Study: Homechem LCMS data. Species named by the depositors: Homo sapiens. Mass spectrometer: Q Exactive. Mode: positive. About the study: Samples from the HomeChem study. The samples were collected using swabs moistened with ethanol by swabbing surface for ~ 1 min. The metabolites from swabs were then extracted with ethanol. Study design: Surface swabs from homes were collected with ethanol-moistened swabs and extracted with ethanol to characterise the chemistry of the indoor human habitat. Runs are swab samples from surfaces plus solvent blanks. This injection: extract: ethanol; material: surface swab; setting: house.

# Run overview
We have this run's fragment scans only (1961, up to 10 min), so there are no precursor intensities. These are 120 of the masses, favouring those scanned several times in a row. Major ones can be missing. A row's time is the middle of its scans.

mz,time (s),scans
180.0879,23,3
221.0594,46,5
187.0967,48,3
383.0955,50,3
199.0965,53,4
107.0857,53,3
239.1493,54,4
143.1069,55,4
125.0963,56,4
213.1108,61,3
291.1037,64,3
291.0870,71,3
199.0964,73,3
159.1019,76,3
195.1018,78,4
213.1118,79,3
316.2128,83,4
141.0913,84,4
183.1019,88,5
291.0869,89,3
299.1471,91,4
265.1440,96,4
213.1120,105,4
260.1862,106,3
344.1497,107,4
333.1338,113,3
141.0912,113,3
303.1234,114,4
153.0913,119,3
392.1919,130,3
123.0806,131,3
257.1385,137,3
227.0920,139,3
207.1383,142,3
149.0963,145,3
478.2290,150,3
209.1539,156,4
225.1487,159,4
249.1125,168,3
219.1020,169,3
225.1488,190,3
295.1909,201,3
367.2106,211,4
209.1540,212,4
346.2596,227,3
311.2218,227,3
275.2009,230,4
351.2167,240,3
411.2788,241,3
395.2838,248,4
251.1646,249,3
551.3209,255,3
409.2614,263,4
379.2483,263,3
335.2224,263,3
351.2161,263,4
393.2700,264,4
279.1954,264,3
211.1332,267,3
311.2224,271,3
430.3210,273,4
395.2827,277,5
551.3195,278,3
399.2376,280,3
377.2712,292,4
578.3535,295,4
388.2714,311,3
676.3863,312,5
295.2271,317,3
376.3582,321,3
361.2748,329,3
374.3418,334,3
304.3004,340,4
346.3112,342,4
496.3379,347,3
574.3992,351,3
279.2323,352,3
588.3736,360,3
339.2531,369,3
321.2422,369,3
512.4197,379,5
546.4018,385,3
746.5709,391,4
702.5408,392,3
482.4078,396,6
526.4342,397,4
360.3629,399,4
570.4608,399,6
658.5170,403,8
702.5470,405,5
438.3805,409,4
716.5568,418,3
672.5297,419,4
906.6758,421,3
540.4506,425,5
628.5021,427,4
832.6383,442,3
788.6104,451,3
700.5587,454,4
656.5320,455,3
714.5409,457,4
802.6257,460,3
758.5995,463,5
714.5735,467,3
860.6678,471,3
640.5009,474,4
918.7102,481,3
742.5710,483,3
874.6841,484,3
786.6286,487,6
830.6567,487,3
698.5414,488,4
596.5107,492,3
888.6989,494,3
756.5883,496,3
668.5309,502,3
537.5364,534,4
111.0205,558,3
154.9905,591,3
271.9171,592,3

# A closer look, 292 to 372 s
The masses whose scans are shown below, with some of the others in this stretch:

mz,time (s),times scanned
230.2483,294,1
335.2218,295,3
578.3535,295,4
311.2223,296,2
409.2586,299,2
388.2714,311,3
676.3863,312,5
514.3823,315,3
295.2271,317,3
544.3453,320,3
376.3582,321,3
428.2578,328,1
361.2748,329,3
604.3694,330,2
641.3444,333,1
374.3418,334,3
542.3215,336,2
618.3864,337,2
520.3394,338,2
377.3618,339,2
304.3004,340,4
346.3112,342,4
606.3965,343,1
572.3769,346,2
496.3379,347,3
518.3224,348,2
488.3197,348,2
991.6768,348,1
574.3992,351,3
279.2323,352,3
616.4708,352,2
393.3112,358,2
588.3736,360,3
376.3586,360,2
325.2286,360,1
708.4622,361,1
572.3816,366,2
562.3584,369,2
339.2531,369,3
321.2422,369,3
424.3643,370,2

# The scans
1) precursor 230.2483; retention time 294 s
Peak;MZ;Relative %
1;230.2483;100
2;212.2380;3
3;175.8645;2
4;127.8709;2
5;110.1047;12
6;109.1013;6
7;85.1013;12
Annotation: The ion is C14H32NO+. Confidence 0.97.
Peaks: 85.1013 C6H13+ loss of C8H19NO; 109.1013 C8H13+; 212.2380 C14H30N+ loss of H2O; 230.2483 C14H32NO+ (precursor)

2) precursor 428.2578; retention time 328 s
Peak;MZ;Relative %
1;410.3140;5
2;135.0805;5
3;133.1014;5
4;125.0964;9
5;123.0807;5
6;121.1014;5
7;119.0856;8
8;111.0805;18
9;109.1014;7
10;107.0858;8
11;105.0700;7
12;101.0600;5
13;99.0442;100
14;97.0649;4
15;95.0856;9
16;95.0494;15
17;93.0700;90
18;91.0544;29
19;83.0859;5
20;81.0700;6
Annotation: Low-mass fragments fit 135.0805 C9H11O+, 125.0964 C8H13O+, 123.0807 C8H11O+, 121.1014 C9H13+, 119.0856 C9H11+, 111.0805 C7H11O+, 109.1014 C8H13+, 107.0858 C8H11+, 105.0700 C8H9+, 101.0600 C5H9O2+, 99.0442 C5H7O2+, 95.0856 C7H11+, 95.0494 C6H7O+, 93.0700 C7H9+, 91.0544 C7H7+, 83.0859 C6H11+, 81.0700 C6H9+. Ranked ion formulas (unconfirmed): C29H34NO2+ 0.21.

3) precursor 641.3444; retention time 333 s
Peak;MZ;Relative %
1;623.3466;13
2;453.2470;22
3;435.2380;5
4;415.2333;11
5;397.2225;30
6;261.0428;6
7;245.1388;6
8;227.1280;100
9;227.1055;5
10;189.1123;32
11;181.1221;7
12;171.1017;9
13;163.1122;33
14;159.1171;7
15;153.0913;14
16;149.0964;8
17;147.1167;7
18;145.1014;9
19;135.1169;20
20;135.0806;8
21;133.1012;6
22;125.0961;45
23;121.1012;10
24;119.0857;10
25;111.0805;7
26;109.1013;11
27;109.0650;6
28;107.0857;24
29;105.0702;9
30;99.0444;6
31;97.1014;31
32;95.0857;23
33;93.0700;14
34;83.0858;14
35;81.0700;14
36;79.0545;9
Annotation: Low-mass fragments fit 171.1017 C9H15O3+, 163.1122 C11H15O+, 159.1171 C12H15+, 153.0913 C9H13O2+, 149.0964 C10H13O+, 147.1167 C11H15+, 145.1014 C11H13+, 135.1169 C10H15+, 135.0806 C9H11O+, 133.1012 C10H13+, 125.0961 C8H13O+, 121.1012 C9H13+, 119.0857 C9H11+, 111.0805 C7H11O+, 109.1013 C8H13+, 109.0650 C7H9O+, 107.0857 C8H11+, 105.0702 C8H9+, 99.0444 C5H7O2+, 97.1014 C7H13+, 95.0857 C7H11+, 93.0700 C7H9+, 83.0858 C6H11+, 81.0700 C6H9+, 79.0545 C6H7+. Ranked ion formulas (unconfirmed): C35H49N2O9+ 0.29.

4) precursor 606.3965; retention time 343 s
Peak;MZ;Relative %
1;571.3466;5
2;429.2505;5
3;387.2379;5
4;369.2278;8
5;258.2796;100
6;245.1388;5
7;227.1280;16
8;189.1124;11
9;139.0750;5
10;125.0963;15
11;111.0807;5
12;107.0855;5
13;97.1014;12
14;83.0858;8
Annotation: Low-mass fragments fit 125.0963 C8H13O+, 97.1014 C7H13+, 83.0858 C6H11+.

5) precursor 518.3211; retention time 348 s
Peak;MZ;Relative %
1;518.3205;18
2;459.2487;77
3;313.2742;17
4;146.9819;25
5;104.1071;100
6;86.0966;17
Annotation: Lipid LPC 16:0 (C24H50NO7P, [M+Na]+), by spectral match. Belongs to lysophosphatidylcholine.
Peaks: 86.0966 C5H12N+; 104.1071 C5H14NO+; 146.9819 C2H5NaO4P+; 313.2742 C19H37O3+; 459.2487 C21H41NaO7P+ loss of C3H9N; 518.3205 C24H50NNaO7P+ (precursor)

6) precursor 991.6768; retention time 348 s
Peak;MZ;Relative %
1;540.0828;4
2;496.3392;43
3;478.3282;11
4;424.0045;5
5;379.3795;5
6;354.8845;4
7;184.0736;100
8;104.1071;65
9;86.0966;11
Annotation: Appears at about the same time as scan 5, and together they fit one molecule, C24H50NO7P, as [M+Na]+ there and [2M+H]+ here. So this ion is probably C48H101N2O14P2+.
Peaks: 86.0966 C5H12N+; 104.1071 C5H14NO+; 184.0736 C5H15NO4P+; 478.3282 C24H49NO6P+

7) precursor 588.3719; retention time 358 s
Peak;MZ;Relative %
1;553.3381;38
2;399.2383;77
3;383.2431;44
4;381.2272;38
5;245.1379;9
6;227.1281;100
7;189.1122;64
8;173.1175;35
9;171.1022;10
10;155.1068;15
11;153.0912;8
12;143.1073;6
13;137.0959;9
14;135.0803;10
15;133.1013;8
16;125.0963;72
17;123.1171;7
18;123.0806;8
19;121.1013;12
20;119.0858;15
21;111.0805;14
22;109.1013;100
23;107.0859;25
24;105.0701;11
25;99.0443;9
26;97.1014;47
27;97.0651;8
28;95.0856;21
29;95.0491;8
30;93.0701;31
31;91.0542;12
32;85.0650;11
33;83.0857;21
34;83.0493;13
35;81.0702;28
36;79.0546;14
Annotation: Best ion formula, uncertain: C30H54NO10+.
Peaks: 79.0546 C6H7+; 81.0702 C6H9+; 83.0493 C5H7O+; 83.0857 C6H11+; 85.0650 C5H9O+; 91.0542 C7H7+; 93.0701 C7H9+; 95.0491 C6H7O+; 95.0856 C7H11+; 97.0651 C6H9O+; 97.1014 C7H13+; 99.0443 C5H7O2+; 105.0701 C8H9+; 107.0859 C8H11+; 109.1013 C8H13+; 111.0805 C7H11O+; 119.0858 C9H11+; 121.1013 C9H13+; 123.0806 C8H11O+; 123.1171 C9H15+; 125.0963 C8H13O+; 133.1013 C10H13+; 135.0803 C9H11O+; 137.0959 C9H13O+; 143.1073 C8H15O2+; 153.0912 C9H13O2+; 155.1068 C9H15O2+; 171.1022 C9H15O3+; 173.1175 C9H17O3+; 189.1122 C9H17O4+; 227.1281 C12H19O4+; 245.1379 C12H21O5+; 381.2272 C21H33O6+; 383.2431 C21H35O6+; 399.2383 C21H35O7+ loss of C9H19NO3; 553.3381 C30H49O9+ loss of H2O + NH3

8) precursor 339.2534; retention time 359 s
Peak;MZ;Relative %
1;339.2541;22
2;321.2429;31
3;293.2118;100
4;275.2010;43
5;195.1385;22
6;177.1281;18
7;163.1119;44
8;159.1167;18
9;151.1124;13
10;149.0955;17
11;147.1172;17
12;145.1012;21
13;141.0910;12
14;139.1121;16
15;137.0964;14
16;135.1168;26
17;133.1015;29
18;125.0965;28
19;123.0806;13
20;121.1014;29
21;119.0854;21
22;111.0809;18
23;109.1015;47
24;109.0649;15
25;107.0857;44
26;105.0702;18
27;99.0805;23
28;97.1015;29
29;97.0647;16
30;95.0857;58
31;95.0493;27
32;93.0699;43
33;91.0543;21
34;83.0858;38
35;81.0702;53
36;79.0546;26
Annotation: A weak lead: FA 18:3;O2 ethyl ester, C20H34O4, [M+H]+. Confidence 0.51.
Peaks: 79.0546 C6H7+; 81.0702 C6H9+; 83.0858 C6H11+; 91.0543 C7H7+; 93.0699 C7H9+; 95.0493 C6H7O+; 95.0857 C7H11+; 97.0647 C6H9O+; 97.1015 C7H13+; 99.0805 C6H11O+; 105.0702 C8H9+; 107.0857 C8H11+; 109.0649 C7H9O+; 109.1015 C8H13+; 111.0809 C7H11O+; 119.0854 C9H11+; 121.1014 C9H13+; 123.0806 C8H11O+; 125.0965 C8H13O+; 133.1015 C10H13+; 135.1168 C10H15+; 137.0964 C9H13O+; 139.1121 C9H15O+; 141.0910 C8H13O2+ loss of C12H22O2; 145.1012 C11H13+; 147.1172 C11H15+ loss of C9H20O4; 149.0955 C10H13O+ loss of C10H22O3; 151.1124 C10H15O+ loss of C10H20O3; 159.1167 C12H15+; 163.1119 C11H15O+ loss of C9H20O3; 177.1281 C12H17O+ loss of C8H18O3; 195.1385 C12H19O2+ loss of C8H16O2; 275.2010 C18H27O2+; 293.2118 C18H29O3+ loss of C2H6O; 321.2429 C20H33O3+ loss of H2O; 339.2541 C20H35O4+ (precursor)

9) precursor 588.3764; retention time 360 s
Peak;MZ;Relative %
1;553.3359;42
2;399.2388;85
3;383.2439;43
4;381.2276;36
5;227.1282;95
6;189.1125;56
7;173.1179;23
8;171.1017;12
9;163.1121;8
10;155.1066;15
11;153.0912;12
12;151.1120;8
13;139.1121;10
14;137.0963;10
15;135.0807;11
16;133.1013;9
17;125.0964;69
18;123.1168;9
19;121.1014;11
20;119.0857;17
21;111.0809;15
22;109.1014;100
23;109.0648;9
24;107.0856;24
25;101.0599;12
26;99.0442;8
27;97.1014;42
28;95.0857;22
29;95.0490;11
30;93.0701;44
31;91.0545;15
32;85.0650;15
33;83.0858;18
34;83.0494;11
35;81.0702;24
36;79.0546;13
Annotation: Best ion formula, uncertain: C30H54NO10+.
Peaks: 79.0546 C6H7+; 81.0702 C6H9+; 83.0494 C5H7O+; 83.0858 C6H11+; 85.0650 C5H9O+; 91.0545 C7H7+; 93.0701 C7H9+; 95.0490 C6H7O+; 95.0857 C7H11+; 97.1014 C7H13+; 99.0442 C5H7O2+; 101.0599 C5H9O2+; 107.0856 C8H11+; 109.0648 C7H9O+; 109.1014 C8H13+; 111.0809 C7H11O+; 119.0857 C9H11+; 121.1014 C9H13+; 123.1168 C9H15+; 125.0964 C8H13O+; 133.1013 C10H13+; 135.0807 C9H11O+; 137.0963 C9H13O+; 139.1121 C9H15O+; 151.1120 C10H15O+; 153.0912 C9H13O2+; 155.1066 C9H15O2+; 163.1121 C11H15O+; 171.1017 C9H15O3+; 173.1179 C9H17O3+; 189.1125 C9H17O4+; 227.1282 C12H19O4+; 381.2276 C21H33O6+; 383.2439 C21H35O6+; 399.2388 C21H35O7+ loss of C9H19NO3; 553.3359 C30H49O9+ loss of H2O + NH3

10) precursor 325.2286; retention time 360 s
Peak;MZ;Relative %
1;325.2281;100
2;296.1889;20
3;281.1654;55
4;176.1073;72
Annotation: The ion is C21H29N2O+. Confidence 1.00. Class: Benzene and substituted derivatives.
Peaks: 176.1073 C11H14NO+ loss of C10H15N; 281.1654 C18H21N2O+ loss of C3H8; 296.1889 C19H24N2O+•; 325.2281 C21H29N2O+ (precursor)

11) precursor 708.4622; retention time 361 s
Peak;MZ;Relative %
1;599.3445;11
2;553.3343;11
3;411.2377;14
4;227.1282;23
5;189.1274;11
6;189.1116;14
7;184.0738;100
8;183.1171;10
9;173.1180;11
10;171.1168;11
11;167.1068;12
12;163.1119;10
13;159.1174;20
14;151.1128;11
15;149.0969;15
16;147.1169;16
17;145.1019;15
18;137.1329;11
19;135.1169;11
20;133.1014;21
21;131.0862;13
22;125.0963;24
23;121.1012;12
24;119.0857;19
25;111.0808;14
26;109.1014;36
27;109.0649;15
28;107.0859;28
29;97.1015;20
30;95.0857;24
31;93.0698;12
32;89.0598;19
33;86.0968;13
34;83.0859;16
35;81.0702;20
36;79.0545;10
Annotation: Formula only (level 4): ion C39H67NO8P+; adduct uncertain.
Peaks: 79.0545 C6H7+; 81.0702 C6H9+; 83.0859 C6H11+; 86.0968 C5H12N+; 93.0698 C7H9+; 95.0857 C7H11+; 97.1015 C7H13+; 107.0859 C8H11+; 109.0649 C7H9O+; 109.1014 C8H13+; 111.0808 C7H11O+; 119.0857 C9H11+; 121.1012 C9H13+; 125.0963 C8H13O+; 131.0862 C10H11+; 133.1014 C10H13+; 135.1169 C10H15+; 137.1329 C10H17+; 145.1019 C11H13+; 147.1169 C11H15+; 149.0969 C10H13O+; 151.1128 C10H15O+; 159.1174 C12H15+; 163.1119 C11H15O+; 167.1068 C10H15O2+; 171.1168 C13H15+; 173.1180 C9H17O3+; 183.1171 C14H15+; 184.0738 C5H15NO4P+; 189.1116 C9H17O4+; 189.1274 C13H17O+; 227.1282 C12H19O4+

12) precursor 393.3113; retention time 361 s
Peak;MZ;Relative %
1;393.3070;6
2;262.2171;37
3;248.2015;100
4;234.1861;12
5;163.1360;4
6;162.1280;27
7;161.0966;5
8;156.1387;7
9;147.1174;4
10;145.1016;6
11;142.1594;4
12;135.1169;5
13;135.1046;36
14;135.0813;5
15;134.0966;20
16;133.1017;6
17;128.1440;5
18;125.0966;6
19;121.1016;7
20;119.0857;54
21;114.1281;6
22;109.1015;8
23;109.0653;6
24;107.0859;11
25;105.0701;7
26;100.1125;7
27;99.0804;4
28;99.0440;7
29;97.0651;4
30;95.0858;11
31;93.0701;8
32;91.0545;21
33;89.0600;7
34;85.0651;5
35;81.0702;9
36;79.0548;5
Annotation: Best ion formula, uncertain: C23H41N2O3+. Confidence 0.70.
Peaks: 79.0548 C6H7+; 81.0702 C6H9+; 85.0651 C5H9O+; 91.0545 C7H7+; 93.0701 C7H9+; 95.0858 C7H11+; 97.0651 C6H9O+; 99.0440 C5H7O2+; 99.0804 C6H11O+; 100.1125 C6H14N+; 105.0701 C8H9+; 107.0859 C8H11+; 109.0653 C7H9O+; 109.1015 C8H13+; 114.1281 C7H16N+; 119.0857 C9H11+; 121.1016 C9H13+; 125.0966 C8H13O+; 128.1440 C8H18N+; 133.1017 C10H13+; 134.0966 C9H12N+; 135.0813 C9H11O+; 135.1046 C9H13N+•; 135.1169 C10H15+; 142.1594 C9H20N+; 145.1016 C11H13+; 147.1174 C11H15+; 156.1387 C9H18NO+; 161.0966 C11H13O+; 162.1280 C11H16N+; 234.1861 C15H24NO+ loss of C8H17NO2; 248.2015 C16H26NO+ loss of C7H15NO2; 262.2171 C17H28NO+ loss of C6H13NO2; 393.3070 C23H41N2O3+ (precursor)

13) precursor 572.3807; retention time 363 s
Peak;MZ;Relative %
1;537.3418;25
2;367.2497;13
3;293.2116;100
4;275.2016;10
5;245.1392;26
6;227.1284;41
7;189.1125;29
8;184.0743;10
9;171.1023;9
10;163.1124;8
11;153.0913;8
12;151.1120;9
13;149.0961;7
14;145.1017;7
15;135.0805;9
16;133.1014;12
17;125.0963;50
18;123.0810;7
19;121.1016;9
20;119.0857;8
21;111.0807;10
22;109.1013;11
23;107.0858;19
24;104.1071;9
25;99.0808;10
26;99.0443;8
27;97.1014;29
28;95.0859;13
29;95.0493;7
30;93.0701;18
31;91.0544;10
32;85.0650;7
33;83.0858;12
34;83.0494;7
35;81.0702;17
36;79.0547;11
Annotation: Ion C30H54NO9+, likely [M+NH4]+ of C30H50O9; structure open. Confidence 0.81.
Peaks: 79.0547 C6H7+; 81.0702 C6H9+; 83.0494 C5H7O+; 83.0858 C6H11+; 85.0650 C5H9O+; 91.0544 C7H7+; 93.0701 C7H9+; 95.0493 C6H7O+; 95.0859 C7H11+; 97.1014 C7H13+; 99.0443 C5H7O2+; 99.0808 C6H11O+; 107.0858 C8H11+; 109.1013 C8H13+; 111.0807 C7H11O+; 119.0857 C9H11+; 121.1016 C9H13+; 123.0810 C8H11O+; 125.0963 C8H13O+; 133.1014 C10H13+; 135.0805 C9H11O+; 145.1017 C11H13+; 149.0961 C10H13O+; 151.1120 C10H15O+; 153.0913 C9H13O2+; 163.1124 C11H15O+; 171.1023 C9H15O3+; 189.1125 C9H17O4+; 227.1284 C12H19O4+; 245.1392 C12H21O5+; 275.2016 C18H27O2+; 293.2116 C18H29O3+; 367.2497 C21H35O5+; 537.3418 C30H49O8+ loss of H2O + NH3

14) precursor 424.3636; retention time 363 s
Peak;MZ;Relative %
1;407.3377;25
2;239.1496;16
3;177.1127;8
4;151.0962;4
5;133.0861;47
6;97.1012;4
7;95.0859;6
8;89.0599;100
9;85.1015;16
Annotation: Likely Laureth-5, CCCCCCCCCCCCOCCOCCOCCOCCOCCO or a close isomer (C22H46O6, [M+NH4]+). Confidence 0.80. Class: Organooxygen compounds.
Peaks: 85.1015 C6H13+; 95.0859 C7H11+; 97.1012 C7H13+; 151.0962 C6H15O4+; 239.1496 C10H23O6+ loss of C12H27N; 407.3377 C22H47O6+ loss of NH3

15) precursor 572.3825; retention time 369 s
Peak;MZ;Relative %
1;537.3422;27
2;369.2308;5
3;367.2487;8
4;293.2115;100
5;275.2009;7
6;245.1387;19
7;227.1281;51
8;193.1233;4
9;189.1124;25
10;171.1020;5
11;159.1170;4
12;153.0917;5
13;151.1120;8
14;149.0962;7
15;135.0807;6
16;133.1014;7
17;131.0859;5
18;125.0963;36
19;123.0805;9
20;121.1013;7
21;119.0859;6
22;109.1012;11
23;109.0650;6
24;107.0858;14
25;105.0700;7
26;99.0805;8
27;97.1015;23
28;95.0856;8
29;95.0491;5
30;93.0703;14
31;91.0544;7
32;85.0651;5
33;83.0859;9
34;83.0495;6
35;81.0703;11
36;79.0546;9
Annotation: Ion C30H54NO9+, likely [M+NH4]+ of C30H50O9; structure open. Confidence 0.81.
Peaks: 79.0546 C6H7+; 81.0703 C6H9+; 83.0495 C5H7O+; 83.0859 C6H11+; 85.0651 C5H9O+; 91.0544 C7H7+; 93.0703 C7H9+; 95.0491 C6H7O+; 95.0856 C7H11+; 97.1015 C7H13+; 99.0805 C6H11O+; 105.0700 C8H9+; 107.0858 C8H11+; 109.0650 C7H9O+; 109.1012 C8H13+; 119.0859 C9H11+; 121.1013 C9H13+; 123.0805 C8H11O+; 125.0963 C8H13O+; 131.0859 C10H11+; 133.1014 C10H13+; 135.0807 C9H11O+; 149.0962 C10H13O+; 151.1120 C10H15O+; 153.0917 C9H13O2+; 159.1170 C12H15+; 171.1020 C9H15O3+; 189.1124 C9H17O4+; 193.1233 C12H17O2+; 227.1281 C12H19O4+; 245.1387 C12H21O5+; 275.2009 C18H27O2+; 293.2115 C18H29O3+; 367.2487 C21H35O5+; 537.3422 C30H49O8+ loss of H2O + NH3

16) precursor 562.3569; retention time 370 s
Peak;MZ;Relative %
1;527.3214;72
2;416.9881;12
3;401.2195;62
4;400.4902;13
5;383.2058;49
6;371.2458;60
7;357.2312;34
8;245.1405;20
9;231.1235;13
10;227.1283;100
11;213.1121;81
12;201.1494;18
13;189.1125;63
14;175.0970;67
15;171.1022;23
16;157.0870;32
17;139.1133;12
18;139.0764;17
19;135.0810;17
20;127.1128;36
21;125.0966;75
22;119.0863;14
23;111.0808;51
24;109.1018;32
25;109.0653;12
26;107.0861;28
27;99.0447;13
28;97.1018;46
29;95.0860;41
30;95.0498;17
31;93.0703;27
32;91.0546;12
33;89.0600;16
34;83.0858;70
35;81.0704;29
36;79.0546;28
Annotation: Best ion formula, uncertain: C28H52NO10+.
Peaks: 79.0546 C6H7+; 81.0704 C6H9+; 83.0858 C6H11+; 89.0600 C4H9O2+; 91.0546 C7H7+; 93.0703 C7H9+; 95.0498 C6H7O+; 95.0860 C7H11+; 97.1018 C7H13+; 99.0447 C5H7O2+; 107.0861 C8H11+; 109.0653 C7H9O+; 109.1018 C8H13+; 111.0808 C7H11O+; 119.0863 C9H11+; 125.0966 C8H13O+; 127.1128 C8H15O+; 135.0810 C9H11O+; 139.0764 C8H11O2+; 157.0870 C8H13O3+; 171.1022 C9H15O3+; 175.0970 C8H15O4+; 189.1125 C9H17O4+; 201.1494 C11H21O3+; 213.1121 C11H17O4+; 227.1283 C12H19O4+; 231.1235 C11H19O5+; 245.1405 C15H19NO2+•; 527.3214 C28H47O9+ loss of H2O + NH3

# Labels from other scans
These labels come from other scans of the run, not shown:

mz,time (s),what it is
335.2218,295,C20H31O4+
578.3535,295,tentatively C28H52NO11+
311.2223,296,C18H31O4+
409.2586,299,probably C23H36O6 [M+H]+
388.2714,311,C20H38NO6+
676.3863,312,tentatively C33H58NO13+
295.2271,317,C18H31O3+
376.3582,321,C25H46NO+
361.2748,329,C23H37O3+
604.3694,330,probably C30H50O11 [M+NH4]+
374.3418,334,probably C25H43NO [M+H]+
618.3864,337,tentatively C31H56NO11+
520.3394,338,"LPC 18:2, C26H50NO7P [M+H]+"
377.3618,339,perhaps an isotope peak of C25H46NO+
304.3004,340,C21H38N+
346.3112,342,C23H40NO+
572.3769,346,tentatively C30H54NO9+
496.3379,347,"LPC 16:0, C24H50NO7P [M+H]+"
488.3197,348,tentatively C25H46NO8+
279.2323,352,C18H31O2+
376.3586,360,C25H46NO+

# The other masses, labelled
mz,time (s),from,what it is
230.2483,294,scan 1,C14H32NO+
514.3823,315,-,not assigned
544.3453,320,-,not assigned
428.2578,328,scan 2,not assigned
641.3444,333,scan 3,not assigned
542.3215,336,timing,probably [M+Na]+ of the molecule that gives 520.3394 (LPC 18:2)
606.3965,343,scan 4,not assigned
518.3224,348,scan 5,"putatively LPC 16:0, C24H50NO7P [M+Na]+"
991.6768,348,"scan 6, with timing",probably [2M+H]+ of the molecule that gives 518.3224 (putatively LPC 16:0)
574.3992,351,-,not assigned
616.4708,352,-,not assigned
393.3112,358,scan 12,tentatively C23H41N2O3+
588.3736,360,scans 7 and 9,tentatively C30H54NO10+
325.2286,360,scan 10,C21H29N2O+
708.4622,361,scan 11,C39H67NO8P+
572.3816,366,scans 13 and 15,probably C30H50O9 [M+NH4]+
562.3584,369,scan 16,tentatively C28H52NO10+
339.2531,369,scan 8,"tentatively FA 18:3;O2 ethyl ester, C20H34O4 [M+H]+"
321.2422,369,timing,probably [M+H-H2O]+ of the molecule that gives 339.2531 (tentatively FA 18:3;O2 ethyl ester)
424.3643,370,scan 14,"likely Laureth-5 or an isomer, C22H46O6 [M+NH4]+, usually a lab contaminant"

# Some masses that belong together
- At 338 s, 2 masses probably come from one molecule, LPC 18:2 (C26H50NO7P): 520.3394 [M+H]+ and 542.3215 [M+Na]+.
- At 348 s, 2 masses probably come from one molecule, putatively LPC 16:0 (C24H50NO7P): 518.3224 [M+Na]+ and 991.6768 [2M+H]+.
- At 369 s, 2 masses probably come from one molecule, tentatively FA 18:3;O2 ethyl ester (C20H34O4): 339.2531 [M+H]+ and 321.2422 [M+H-H2O]+.